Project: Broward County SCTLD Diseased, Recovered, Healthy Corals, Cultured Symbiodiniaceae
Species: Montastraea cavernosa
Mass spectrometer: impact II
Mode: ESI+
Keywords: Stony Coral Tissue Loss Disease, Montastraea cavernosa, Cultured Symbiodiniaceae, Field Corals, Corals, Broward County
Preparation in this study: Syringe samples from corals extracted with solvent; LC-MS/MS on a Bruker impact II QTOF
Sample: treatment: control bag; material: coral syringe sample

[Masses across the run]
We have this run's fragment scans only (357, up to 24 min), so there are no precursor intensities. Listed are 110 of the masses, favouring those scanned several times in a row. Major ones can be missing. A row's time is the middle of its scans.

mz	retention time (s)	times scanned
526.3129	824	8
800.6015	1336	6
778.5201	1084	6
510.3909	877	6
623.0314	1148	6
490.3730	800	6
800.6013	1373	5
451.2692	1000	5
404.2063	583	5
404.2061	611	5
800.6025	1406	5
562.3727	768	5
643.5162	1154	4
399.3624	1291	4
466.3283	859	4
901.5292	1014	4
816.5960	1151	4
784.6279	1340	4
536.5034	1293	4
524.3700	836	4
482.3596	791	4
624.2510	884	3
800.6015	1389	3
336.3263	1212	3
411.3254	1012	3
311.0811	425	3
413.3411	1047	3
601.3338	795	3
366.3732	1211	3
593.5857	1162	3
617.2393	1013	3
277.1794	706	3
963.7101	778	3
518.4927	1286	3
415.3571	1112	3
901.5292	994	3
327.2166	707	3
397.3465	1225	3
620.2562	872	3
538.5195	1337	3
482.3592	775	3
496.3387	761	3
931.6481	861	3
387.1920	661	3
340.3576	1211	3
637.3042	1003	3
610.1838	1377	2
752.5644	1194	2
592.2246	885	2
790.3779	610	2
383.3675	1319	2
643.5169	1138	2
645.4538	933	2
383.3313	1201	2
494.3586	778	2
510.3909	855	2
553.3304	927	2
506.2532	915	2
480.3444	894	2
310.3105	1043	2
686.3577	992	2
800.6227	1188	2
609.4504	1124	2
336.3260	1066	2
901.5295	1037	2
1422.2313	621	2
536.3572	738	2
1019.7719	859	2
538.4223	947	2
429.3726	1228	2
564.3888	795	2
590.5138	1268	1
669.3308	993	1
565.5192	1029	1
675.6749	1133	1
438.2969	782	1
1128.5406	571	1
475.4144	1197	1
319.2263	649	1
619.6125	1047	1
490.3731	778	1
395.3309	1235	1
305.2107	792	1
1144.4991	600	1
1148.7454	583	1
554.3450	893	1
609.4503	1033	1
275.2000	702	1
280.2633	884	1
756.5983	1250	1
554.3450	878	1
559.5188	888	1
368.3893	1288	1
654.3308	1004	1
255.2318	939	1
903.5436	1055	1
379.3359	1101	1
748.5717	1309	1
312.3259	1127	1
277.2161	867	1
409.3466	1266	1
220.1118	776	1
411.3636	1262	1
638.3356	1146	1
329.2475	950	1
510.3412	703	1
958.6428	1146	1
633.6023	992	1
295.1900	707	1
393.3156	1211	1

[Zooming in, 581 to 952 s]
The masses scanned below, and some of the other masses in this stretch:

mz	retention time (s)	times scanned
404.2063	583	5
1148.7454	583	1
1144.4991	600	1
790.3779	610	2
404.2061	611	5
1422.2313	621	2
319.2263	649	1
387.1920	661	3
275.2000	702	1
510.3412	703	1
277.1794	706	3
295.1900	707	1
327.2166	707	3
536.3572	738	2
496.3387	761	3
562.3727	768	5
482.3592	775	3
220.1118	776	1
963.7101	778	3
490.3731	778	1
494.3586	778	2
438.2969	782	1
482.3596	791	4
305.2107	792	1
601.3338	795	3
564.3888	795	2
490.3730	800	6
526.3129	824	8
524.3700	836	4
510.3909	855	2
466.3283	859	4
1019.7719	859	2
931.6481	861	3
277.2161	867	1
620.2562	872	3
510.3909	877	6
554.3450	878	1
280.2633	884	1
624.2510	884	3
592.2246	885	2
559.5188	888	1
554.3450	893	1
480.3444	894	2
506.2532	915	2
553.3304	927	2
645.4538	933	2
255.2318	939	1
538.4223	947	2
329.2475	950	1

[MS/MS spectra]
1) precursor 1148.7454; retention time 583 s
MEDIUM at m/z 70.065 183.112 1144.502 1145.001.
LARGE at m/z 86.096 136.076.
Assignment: By mass alone: 136.076 C8H10NO+, 86.096 C5H12N+, 70.065 C4H8N+. Possible markers: 136.076 (tyrosine immonium), 86.096 (leucine or isoleucine immonium), 70.065 (proline immonium).

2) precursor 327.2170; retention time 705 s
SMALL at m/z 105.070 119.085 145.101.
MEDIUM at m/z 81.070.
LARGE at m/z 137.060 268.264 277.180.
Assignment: Ion C18H31O5+, likely [M+H]+ of C18H30O5; structure open. A better scan would help confirm this. (p = 0.85).
Ranked candidates for C18H30O5 [M+H]+:
  11-(2-methoxy-3,4-dimethyl-5-oxofuran-2-yl)undecanoic acid, COC1(CCCCCCCCCCC(=O)O)OC(=O)C(C)=C1C (34%)
  COC(=O)CCCCCCCCCCC1(O)OC(=O)C(C)=C1C (9%)
  other (57%)

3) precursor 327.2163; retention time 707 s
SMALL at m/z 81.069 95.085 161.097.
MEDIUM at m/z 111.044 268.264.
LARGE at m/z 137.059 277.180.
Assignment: Assigned ions: 277.180 C17H25O3+, 161.097 C11H13O+, 137.059 C8H9O2+, 111.044 C6H7O2+, 95.085 C7H11+, 81.069 C6H9+. Tentative composition C18H31O5+. (p = 0.52).
Ranked candidates for C18H30O5 [M+H]+:
  11-(2-methoxy-3,4-dimethyl-5-oxofuran-2-yl)undecanoic acid, COC1(CCCCCCCCCCC(=O)O)OC(=O)C(C)=C1C (23%)
  COC(=O)CCCCCCCCCCC1(O)OC(=O)C(C)=C1C (6%)
  other (71%)

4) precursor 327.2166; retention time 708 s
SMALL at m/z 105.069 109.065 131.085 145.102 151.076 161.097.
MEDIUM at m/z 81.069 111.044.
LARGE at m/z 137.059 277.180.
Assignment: Tentative composition C18H31O5+. (p = 0.52).
Ranked candidates for C18H30O5 [M+H]+:
  11-(2-methoxy-3,4-dimethyl-5-oxofuran-2-yl)undecanoic acid, COC1(CCCCCCCCCCC(=O)O)OC(=O)C(C)=C1C (23%)
  COC(=O)CCCCCCCCCCC1(O)OC(=O)C(C)=C1C (6%)
  other (71%)

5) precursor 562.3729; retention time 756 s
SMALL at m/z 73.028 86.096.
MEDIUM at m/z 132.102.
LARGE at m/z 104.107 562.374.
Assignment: Fragments: 132.102 C6H14NO2+, 104.107 C5H14NO+. Tentatively LDGCC 22:6, CCC=CCC=CCC=CCC=CCC=CCC=CCCC(=O)OCC(O)COC(OCC[N+](C)(C)C)C(=O)[O-] or a related isomer (C32H51NO7, [M+H]+). (p = 0.67) Likely class: Glycerolipids.

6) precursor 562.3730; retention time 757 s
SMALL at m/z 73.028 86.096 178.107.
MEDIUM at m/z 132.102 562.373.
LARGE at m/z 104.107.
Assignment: Assigned ions: 178.107 C7H16NO4+, 132.102 C6H14NO2+, 104.107 C5H14NO+, 86.096 C5H12N+. Tentatively LDGCC 22:6, CCC=CCC=CCC=CCC=CCC=CCC=CCCC(=O)OCC(O)COC(OCC[N+](C)(C)C)C(=O)[O-] or a related isomer (C32H51NO7, [M+H]+). (p = 0.66) Likely class: Glycerolipids.

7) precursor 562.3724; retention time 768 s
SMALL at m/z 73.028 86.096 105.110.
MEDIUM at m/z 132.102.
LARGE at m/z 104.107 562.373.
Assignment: Fragments: 132.102 C6H14NO2+, 104.107 C5H14NO+. Tentatively LDGCC 22:6, CCC=CCC=CCC=CCC=CCC=CCC=CCCC(=O)OCC(O)COC(OCC[N+](C)(C)C)C(=O)[O-] or a related isomer (C32H51NO7, [M+H]+). (p = 0.66)

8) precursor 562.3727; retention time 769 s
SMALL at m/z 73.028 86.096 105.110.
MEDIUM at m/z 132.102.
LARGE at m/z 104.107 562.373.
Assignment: Fragments: 132.102 C6H14NO2+, 104.107 C5H14NO+. Tentatively LDGCC 22:6, CCC=CCC=CCC=CCC=CCC=CCC=CCCC(=O)OCC(O)COC(OCC[N+](C)(C)C)C(=O)[O-] or a related isomer (C32H51NO7, [M+H]+). (p = 0.66) Likely class: Glycerolipids.

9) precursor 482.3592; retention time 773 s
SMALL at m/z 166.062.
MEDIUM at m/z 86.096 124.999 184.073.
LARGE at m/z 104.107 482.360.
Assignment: Assigned product ions: 184.073 C5H15NO4P+, 104.107 C5H14NO+, 86.096 C5H12N+. Probably LPC O-16:0, C24H52NO6P, as [M+H]+. (p = 0.84)

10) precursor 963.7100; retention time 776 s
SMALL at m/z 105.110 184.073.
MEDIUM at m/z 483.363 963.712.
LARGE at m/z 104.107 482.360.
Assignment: Comes out with scan 9, and together they fit one molecule, C24H52NO6P, as [M+H]+ there and [2M+H]+ here. That would make the ion C48H105N2O12P2+.

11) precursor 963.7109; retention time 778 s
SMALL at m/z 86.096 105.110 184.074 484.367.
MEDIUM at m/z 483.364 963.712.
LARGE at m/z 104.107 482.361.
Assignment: Comes out with scan 9, and together they fit one molecule, C24H52NO6P, as [M+H]+ there and [2M+H]+ here. So this ion is probably C48H105N2O12P2+.

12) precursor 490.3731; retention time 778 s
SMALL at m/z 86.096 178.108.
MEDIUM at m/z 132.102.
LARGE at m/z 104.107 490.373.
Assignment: Peaks explained: 132.102 C6H14NO2+, 104.107 C5H14NO+. Likely LDGCC 16:0, CCCCCCCCCCCCCCCC(=O)OCC(O)COC(OCC[N+](C)(C)C)C(=O)[O-] or a close isomer (C26H51NO7, [M+H]+). (p = 0.84)

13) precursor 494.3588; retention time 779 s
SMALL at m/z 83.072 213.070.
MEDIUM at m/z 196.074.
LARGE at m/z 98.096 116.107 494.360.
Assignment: Fragments: 196.074 C6H15NO4P+, 116.107 C6H14NO+, 98.096 C6H12N+. Tentative composition C25H53NO6P+. (p = 0.53) Likely class: Glycerophospholipids.

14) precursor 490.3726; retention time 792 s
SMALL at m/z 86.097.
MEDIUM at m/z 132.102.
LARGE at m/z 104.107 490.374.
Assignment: Peaks explained: 132.102 C6H14NO2+, 104.107 C5H14NO+. Likely LDGCC 16:0, CCCCCCCCCCCCCCCC(=O)OCC(O)COC(OCC[N+](C)(C)C)C(=O)[O-] or a close isomer (C26H51NO7, [M+H]+). (p = 0.84)

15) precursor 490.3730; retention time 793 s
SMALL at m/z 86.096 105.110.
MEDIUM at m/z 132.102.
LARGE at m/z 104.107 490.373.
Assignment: Fragments: 132.102 C6H14NO2+, 104.107 C5H14NO+, 86.096 C5H12N+. Likely LDGCC 16:0, CCCCCCCCCCCCCCCC(=O)OCC(O)COC(OCC[N+](C)(C)C)C(=O)[O-] or a close isomer (C26H51NO7, [M+H]+). (p = 0.84)

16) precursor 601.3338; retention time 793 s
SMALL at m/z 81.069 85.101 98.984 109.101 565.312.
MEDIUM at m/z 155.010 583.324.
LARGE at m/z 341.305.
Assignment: Mass differences fit H2O to 583.324. Assigned ions: 341.305 C21H41O3+, 155.010 C3H8O5P+. Probably LPI 18:0, C27H53O12P, as [M+H]+. (p = 0.84)

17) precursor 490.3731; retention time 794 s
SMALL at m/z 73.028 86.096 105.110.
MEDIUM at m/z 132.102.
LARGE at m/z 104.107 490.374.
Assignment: Peaks explained: 132.102 C6H14NO2+, 104.107 C5H14NO+. Likely LDGCC 16:0, CCCCCCCCCCCCCCCC(=O)OCC(O)COC(OCC[N+](C)(C)C)C(=O)[O-] or a close isomer (C26H51NO7, [M+H]+). (p = 0.84)

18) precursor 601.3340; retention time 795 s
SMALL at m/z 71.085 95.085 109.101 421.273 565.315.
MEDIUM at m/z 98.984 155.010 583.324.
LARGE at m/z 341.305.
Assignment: Mass differences fit H2O to 583.324. Assigned product ions: 583.324 C27H52O11P+, 565.315 C27H50O10P+, 341.305 C21H41O3+, 155.010 C3H8O5P+, 98.984 H4O4P+, 95.085 C7H11+. Probably LPI 18:0, C27H53O12P, as [M+H]+. (p = 0.84)

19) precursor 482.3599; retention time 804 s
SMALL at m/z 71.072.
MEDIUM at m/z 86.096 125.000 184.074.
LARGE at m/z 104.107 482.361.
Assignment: Assigned product ions: 184.074 C5H15NO4P+, 104.107 C5H14NO+. Probably LPC O-16:0, C24H52NO6P, as [M+H]+. (p = 0.84)

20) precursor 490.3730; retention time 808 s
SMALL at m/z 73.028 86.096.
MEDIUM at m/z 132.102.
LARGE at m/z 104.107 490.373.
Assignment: Assigned ions: 132.102 C6H14NO2+, 104.107 C5H14NO+, 86.096 C5H12N+. Likely LDGCC 16:0, CCCCCCCCCCCCCCCC(=O)OCC(O)COC(OCC[N+](C)(C)C)C(=O)[O-] or a close isomer (C26H51NO7, [M+H]+). (p = 0.84)

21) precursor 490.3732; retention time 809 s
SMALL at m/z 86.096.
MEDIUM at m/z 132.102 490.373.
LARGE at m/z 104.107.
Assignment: Likely LDGCC 16:0, CCCCCCCCCCCCCCCC(=O)OCC(O)COC(OCC[N+](C)(C)C)C(=O)[O-] or a close isomer (C26H51NO7, [M+H]+). (p = 0.84)

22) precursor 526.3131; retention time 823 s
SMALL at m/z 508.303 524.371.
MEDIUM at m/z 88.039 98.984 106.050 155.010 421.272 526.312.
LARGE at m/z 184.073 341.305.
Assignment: Assigned product ions: 421.272 C21H42O6P+, 341.305 C21H41O3+, 184.073 C5H15NO4P+, 106.050 C3H8NO3+, 98.984 H4O4P+, 88.039 C3H6NO2+. Tentatively the lipid LPS 18:0 (C24H48NO9P, [M+H]+). (p = 0.60)

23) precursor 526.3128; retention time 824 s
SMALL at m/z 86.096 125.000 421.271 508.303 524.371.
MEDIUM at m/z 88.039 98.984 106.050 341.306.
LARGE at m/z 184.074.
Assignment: Assigned product ions: 341.306 C21H41O3+, 184.074 C5H15NO4P+. Tentatively the lipid LPS 18:0 (C24H48NO9P, [M+H]+). (p = 0.60)

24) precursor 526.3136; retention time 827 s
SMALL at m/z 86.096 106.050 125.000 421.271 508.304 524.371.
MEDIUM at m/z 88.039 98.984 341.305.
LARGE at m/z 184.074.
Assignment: Assigned product ions: 341.305 C21H41O3+, 184.074 C5H15NO4P+, 98.984 H4O4P+, 88.039 C3H6NO2+. Tentatively the lipid LPS 18:0 (C24H48NO9P, [M+H]+). (p = 0.60)

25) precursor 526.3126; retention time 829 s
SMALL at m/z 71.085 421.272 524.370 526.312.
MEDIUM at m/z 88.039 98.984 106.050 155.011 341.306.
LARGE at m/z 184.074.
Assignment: Fragment formulas: 341.306 C21H41O3+, 184.074 C5H15NO4P+, 88.039 C3H6NO2+. Tentatively the lipid LPS 18:0 (C24H48NO9P, [M+H]+). (p = 0.60)

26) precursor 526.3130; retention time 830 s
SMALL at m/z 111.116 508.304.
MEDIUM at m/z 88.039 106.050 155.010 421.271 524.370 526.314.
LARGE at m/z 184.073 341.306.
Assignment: Fragment formulas: 421.271 C21H42O6P+, 341.306 C21H41O3+, 184.073 C5H15NO4P+, 155.010 C3H8O5P+, 106.050 C3H8NO3+, 88.039 C3H6NO2+. Tentatively the lipid LPS 18:0 (C24H48NO9P, [M+H]+). (p = 0.60)

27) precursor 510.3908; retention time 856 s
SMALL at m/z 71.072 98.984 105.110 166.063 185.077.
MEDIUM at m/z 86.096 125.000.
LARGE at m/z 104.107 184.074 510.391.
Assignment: Peaks explained: 184.074 C5H15NO4P+, 125.000 C2H6O4P+, 104.107 C5H14NO+. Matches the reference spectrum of LPC O-18:0: C26H56NO6P, ion [M+H]+. The spectrum gives chain length, not branching or attachment site. Class: ether lysophosphatidylcholine.

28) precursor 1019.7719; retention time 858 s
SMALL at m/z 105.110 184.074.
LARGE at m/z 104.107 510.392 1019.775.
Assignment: Appears at about the same time as scan 27, and the two masses fit one molecule, C26H56NO6P, as [M+H]+ there and [2M+H]+ here. So this ion is probably C52H113N2O12P2+.

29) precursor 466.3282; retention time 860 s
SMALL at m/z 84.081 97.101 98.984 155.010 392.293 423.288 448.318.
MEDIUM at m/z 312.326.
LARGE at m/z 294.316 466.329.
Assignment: Fragments: 312.326 C20H42NO+, 294.316 C20H40N+, 84.081 C5H10N+. Ion formula C23H49NO6P+; adduct and structure open. (p = 1.00) Likely class: Glycerophospholipids.

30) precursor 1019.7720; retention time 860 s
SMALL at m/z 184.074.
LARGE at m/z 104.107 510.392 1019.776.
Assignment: Comes out with scan 27, and the two masses fit one molecule, C26H56NO6P, as [M+H]+ there and [2M+H]+ here. The ion is then C52H113N2O12P2+.

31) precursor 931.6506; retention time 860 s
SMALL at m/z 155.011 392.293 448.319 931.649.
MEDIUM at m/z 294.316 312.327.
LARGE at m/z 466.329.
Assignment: Peaks explained: 312.327 C20H42NO+, 294.316 C20H40N+, 155.011 C3H8O5P+. Tentative composition C46H97N2O12P2+. (p = 0.80)

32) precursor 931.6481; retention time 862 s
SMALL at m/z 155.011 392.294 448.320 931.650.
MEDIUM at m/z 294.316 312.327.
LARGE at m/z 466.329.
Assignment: Fragment formulas: 312.327 C20H42NO+, 294.316 C20H40N+. Tentative composition C46H97N2O12P2+. (p = 0.80)

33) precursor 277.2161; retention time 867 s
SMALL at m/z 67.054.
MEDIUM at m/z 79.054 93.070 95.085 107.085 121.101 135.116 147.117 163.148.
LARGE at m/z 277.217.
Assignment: Peaks explained: 93.070 C7H9+, 79.054 C6H7+. Ion formula C18H29O2+; adduct and structure open. (p = 1.00) Likely class: Fatty Acyls.

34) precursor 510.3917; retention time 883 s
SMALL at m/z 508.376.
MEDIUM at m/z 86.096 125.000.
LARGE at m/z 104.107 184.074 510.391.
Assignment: Peaks explained: 184.074 C5H15NO4P+, 104.107 C5H14NO+. Probably LPC O-18:0, C26H56NO6P, as [M+H]+. (p = 0.77)

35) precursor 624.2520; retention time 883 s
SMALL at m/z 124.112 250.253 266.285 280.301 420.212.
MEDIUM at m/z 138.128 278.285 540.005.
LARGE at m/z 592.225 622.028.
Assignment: Mass differences fit CH4O to 592.225. By mass alone: 138.128 C9H16N+, 124.112 C8H14N+.

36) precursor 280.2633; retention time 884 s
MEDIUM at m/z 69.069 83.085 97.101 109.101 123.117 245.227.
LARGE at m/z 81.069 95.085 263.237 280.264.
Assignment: Assigned product ions: 263.237 C18H31O+, 95.085 C7H11+. Ion formula C18H34NO+; adduct and structure open. (p = 0.99)

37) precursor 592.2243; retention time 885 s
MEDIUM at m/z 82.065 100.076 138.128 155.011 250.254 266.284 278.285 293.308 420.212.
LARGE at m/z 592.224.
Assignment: By mass alone: 138.128 C9H16N+, 82.065 C5H8N+.

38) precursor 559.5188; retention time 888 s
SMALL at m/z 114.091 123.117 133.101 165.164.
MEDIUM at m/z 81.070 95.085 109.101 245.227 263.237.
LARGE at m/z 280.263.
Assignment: Assigned product ions: 280.263 C18H34NO+, 263.237 C18H31O+, 245.227 C18H29+. Ion formula C36H67N2O2+; adduct and structure open. (p = 0.99) Likely class: Fatty Acyls.

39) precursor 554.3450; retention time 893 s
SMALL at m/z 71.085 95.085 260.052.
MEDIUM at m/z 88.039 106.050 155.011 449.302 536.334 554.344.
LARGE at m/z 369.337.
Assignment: Fragments: 369.337 C23H45O3+, 106.050 C3H8NO3+, 88.039 C3H6NO2+. [M+H]+ of LPS 20:0, C26H52NO9P. (p = 0.90)

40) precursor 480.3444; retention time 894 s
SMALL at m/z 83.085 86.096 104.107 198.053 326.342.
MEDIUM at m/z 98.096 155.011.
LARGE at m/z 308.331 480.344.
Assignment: Peaks explained: 308.331 C21H42N+, 98.096 C6H12N+. [M+H]+ of LPE O-19:1, C24H50NO6P. (p = 0.90)

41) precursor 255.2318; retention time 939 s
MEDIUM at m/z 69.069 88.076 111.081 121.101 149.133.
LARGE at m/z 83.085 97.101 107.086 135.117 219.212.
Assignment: Mass differences fit 2 H2O to 219.212. Peaks explained: 219.212 C16H27+, 83.085 C6H11+. Ion C16H31O2+, likely [M+H]+ of C16H30O2; structure open. (p = 0.77).
Ranked candidates for C16H30O2 [M+H]+:
  5-hexadecanolide, CCCCCCCCCCCC1CCCC(=O)O1 (8%)
  5-Dodecyldihydro-2(3H)-furanone, CCCCCCCCCCCCC1CCC(=O)O1 (4%)
  6-isopentyl-9-methyl-5-decenoic acid, CC(C)CCC(=CCCCC(=O)O)CCC(C)C (3%)
  other (85%)

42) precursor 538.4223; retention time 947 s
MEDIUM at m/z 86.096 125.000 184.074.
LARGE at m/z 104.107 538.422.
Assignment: Assigned product ions: 184.074 C5H15NO4P+, 125.000 C2H6O4P+, 104.107 C5H14NO+, 86.096 C5H12N+. Ion C28H61NO6P+, likely [M+H]+ of C28H60NO6P; structure open. (p = 0.88) Likely class: Glycerophospholipids.

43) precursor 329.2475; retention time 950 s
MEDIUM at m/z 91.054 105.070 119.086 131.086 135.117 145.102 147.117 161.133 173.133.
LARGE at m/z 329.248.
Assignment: Ion formula C22H33O2+; adduct and structure open. (p = 1.00)

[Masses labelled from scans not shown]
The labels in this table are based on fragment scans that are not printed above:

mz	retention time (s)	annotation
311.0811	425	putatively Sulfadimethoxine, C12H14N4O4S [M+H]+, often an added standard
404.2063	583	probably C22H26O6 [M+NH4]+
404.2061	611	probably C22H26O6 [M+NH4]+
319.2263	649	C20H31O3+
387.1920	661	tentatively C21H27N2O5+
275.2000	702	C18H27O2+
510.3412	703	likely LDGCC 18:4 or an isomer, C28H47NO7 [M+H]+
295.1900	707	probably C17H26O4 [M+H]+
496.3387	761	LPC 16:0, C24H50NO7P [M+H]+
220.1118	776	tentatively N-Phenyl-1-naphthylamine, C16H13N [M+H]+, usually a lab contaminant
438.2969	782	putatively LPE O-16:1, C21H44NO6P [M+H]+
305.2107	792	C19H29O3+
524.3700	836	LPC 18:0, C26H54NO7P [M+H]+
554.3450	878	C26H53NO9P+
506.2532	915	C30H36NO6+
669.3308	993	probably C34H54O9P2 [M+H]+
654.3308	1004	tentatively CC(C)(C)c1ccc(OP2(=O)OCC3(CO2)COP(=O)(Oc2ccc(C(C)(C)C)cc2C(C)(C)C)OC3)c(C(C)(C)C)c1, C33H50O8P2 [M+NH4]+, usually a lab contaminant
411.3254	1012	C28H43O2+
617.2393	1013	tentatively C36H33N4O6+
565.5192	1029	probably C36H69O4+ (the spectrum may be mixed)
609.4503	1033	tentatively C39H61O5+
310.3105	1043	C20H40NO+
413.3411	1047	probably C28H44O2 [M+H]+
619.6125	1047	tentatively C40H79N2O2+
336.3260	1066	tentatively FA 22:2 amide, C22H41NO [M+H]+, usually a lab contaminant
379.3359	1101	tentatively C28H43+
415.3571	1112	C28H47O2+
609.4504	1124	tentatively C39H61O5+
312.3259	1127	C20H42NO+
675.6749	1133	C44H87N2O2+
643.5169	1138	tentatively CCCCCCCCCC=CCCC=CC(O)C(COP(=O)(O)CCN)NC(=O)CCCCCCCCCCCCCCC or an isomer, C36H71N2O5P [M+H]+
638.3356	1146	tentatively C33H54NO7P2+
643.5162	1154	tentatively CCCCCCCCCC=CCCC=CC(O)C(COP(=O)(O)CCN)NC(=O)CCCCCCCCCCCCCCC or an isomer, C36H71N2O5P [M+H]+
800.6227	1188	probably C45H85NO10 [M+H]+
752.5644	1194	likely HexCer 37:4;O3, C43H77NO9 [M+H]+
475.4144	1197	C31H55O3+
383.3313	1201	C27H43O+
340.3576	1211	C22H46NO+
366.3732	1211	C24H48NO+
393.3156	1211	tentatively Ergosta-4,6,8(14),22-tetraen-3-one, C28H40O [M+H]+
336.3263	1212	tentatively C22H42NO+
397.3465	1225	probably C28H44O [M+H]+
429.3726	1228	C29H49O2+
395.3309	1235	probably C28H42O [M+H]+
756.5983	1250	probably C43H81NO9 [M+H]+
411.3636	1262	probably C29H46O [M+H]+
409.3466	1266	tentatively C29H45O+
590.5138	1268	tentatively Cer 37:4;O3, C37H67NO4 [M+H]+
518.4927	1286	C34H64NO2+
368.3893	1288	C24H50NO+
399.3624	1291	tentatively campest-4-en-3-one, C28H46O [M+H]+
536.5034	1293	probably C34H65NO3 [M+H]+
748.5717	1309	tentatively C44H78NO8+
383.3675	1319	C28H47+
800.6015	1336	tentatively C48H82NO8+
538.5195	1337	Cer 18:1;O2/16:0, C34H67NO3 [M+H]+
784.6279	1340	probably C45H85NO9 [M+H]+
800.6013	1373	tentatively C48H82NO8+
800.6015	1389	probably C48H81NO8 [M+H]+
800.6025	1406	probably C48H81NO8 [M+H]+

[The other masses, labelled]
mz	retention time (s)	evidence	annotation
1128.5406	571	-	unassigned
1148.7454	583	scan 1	unassigned
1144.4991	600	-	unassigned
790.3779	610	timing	probably [2M+NH4]+ of the molecule that gives 404.2061 (C22H26O6)
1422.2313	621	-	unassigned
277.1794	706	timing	probably [M+H-H2O]+ of the molecule that gives 295.1900 (C17H26O4)
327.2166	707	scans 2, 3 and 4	probably C18H30O5 [M+H]+
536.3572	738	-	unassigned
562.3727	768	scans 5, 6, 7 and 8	tentatively LDGCC 22:6 or an isomer, C32H51NO7 [M+H]+
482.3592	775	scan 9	likely LPC O-16:0, C24H52NO6P [M+H]+
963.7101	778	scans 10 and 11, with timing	probably [2M+H]+ of the molecule that gives 482.3592 (likely LPC O-16:0)
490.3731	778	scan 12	likely LDGCC 16:0 or an isomer, C26H51NO7 [M+H]+
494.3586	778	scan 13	tentatively C25H53NO6P+
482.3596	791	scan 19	likely LPC O-16:0, C24H52NO6P [M+H]+
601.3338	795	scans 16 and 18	likely LPI 18:0, C27H53O12P [M+H]+
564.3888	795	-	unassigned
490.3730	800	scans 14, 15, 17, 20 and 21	likely LDGCC 16:0 or an isomer, C26H51NO7 [M+H]+
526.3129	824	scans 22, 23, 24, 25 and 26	tentatively LPS 18:0, C24H48NO9P [M+H]+
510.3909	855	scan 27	putatively LPC O-18:0, C26H56NO6P [M+H]+
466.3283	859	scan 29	C23H49NO6P+
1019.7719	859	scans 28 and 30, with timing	probably [2M+H]+ of the molecule that gives 510.3909 (putatively LPC O-18:0)
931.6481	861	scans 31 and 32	tentatively C46H97N2O12P2+
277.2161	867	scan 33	C18H29O2+
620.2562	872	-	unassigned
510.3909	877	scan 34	likely LPC O-18:0, C26H56NO6P [M+H]+
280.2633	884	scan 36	C18H34NO+
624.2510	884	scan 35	unassigned
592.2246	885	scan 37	unassigned
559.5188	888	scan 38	C36H67N2O2+
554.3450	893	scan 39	LPS 20:0, C26H52NO9P [M+H]+
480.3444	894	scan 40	LPE O-19:1, C24H50NO6P [M+H]+
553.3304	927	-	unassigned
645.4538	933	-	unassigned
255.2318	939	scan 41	probably C16H30O2 [M+H]+
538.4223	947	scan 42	probably C28H60NO6P [M+H]+
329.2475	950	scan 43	C22H33O2+
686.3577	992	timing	probably [M+NH4]+ of the molecule that gives 669.3308 (C34H54O9P2)
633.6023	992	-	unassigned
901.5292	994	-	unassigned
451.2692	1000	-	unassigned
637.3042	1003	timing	probably [M+H]+ of the molecule that gives 654.3308 (C33H50O8P2), usually a lab contaminant
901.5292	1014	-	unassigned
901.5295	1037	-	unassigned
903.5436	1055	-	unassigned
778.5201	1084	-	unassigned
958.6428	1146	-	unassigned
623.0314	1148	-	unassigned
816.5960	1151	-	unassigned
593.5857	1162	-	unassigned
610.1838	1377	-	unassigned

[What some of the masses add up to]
- At 611 s, 2 masses probably come from one molecule, C22H26O6: 404.2061 [M+NH4]+ and 790.3779 [2M+NH4]+.
- At 707 s, 2 masses probably come from one molecule, C17H26O4: 295.1900 [M+H]+ and 277.1794 [M+H-H2O]+.
- At 775 s, 2 masses probably come from one molecule, likely LPC O-16:0 (C24H52NO6P): 482.3592 [M+H]+ and 963.7101 [2M+H]+.
- At 855 s, 2 masses probably come from one molecule, putatively LPC O-18:0 (C26H56NO6P): 510.3909 [M+H]+ and 1019.7719 [2M+H]+.
- At 993 s, 2 masses probably come from one molecule, C34H54O9P2: 669.3308 [M+H]+ and 686.3577 [M+NH4]+.
- At 1004 s, 2 masses probably come from one molecule, tentatively CC(C)(C)c1ccc(OP2(=O)OCC3(CO2)COP(=O)(Oc2ccc(C(C)(C)C)cc2C(C)(C)C)OC3)c(C(C)(C)C)c1 (C33H50O8P2), usually a lab contaminant: 654.3308 [M+NH4]+ and 637.3042 [M+H]+.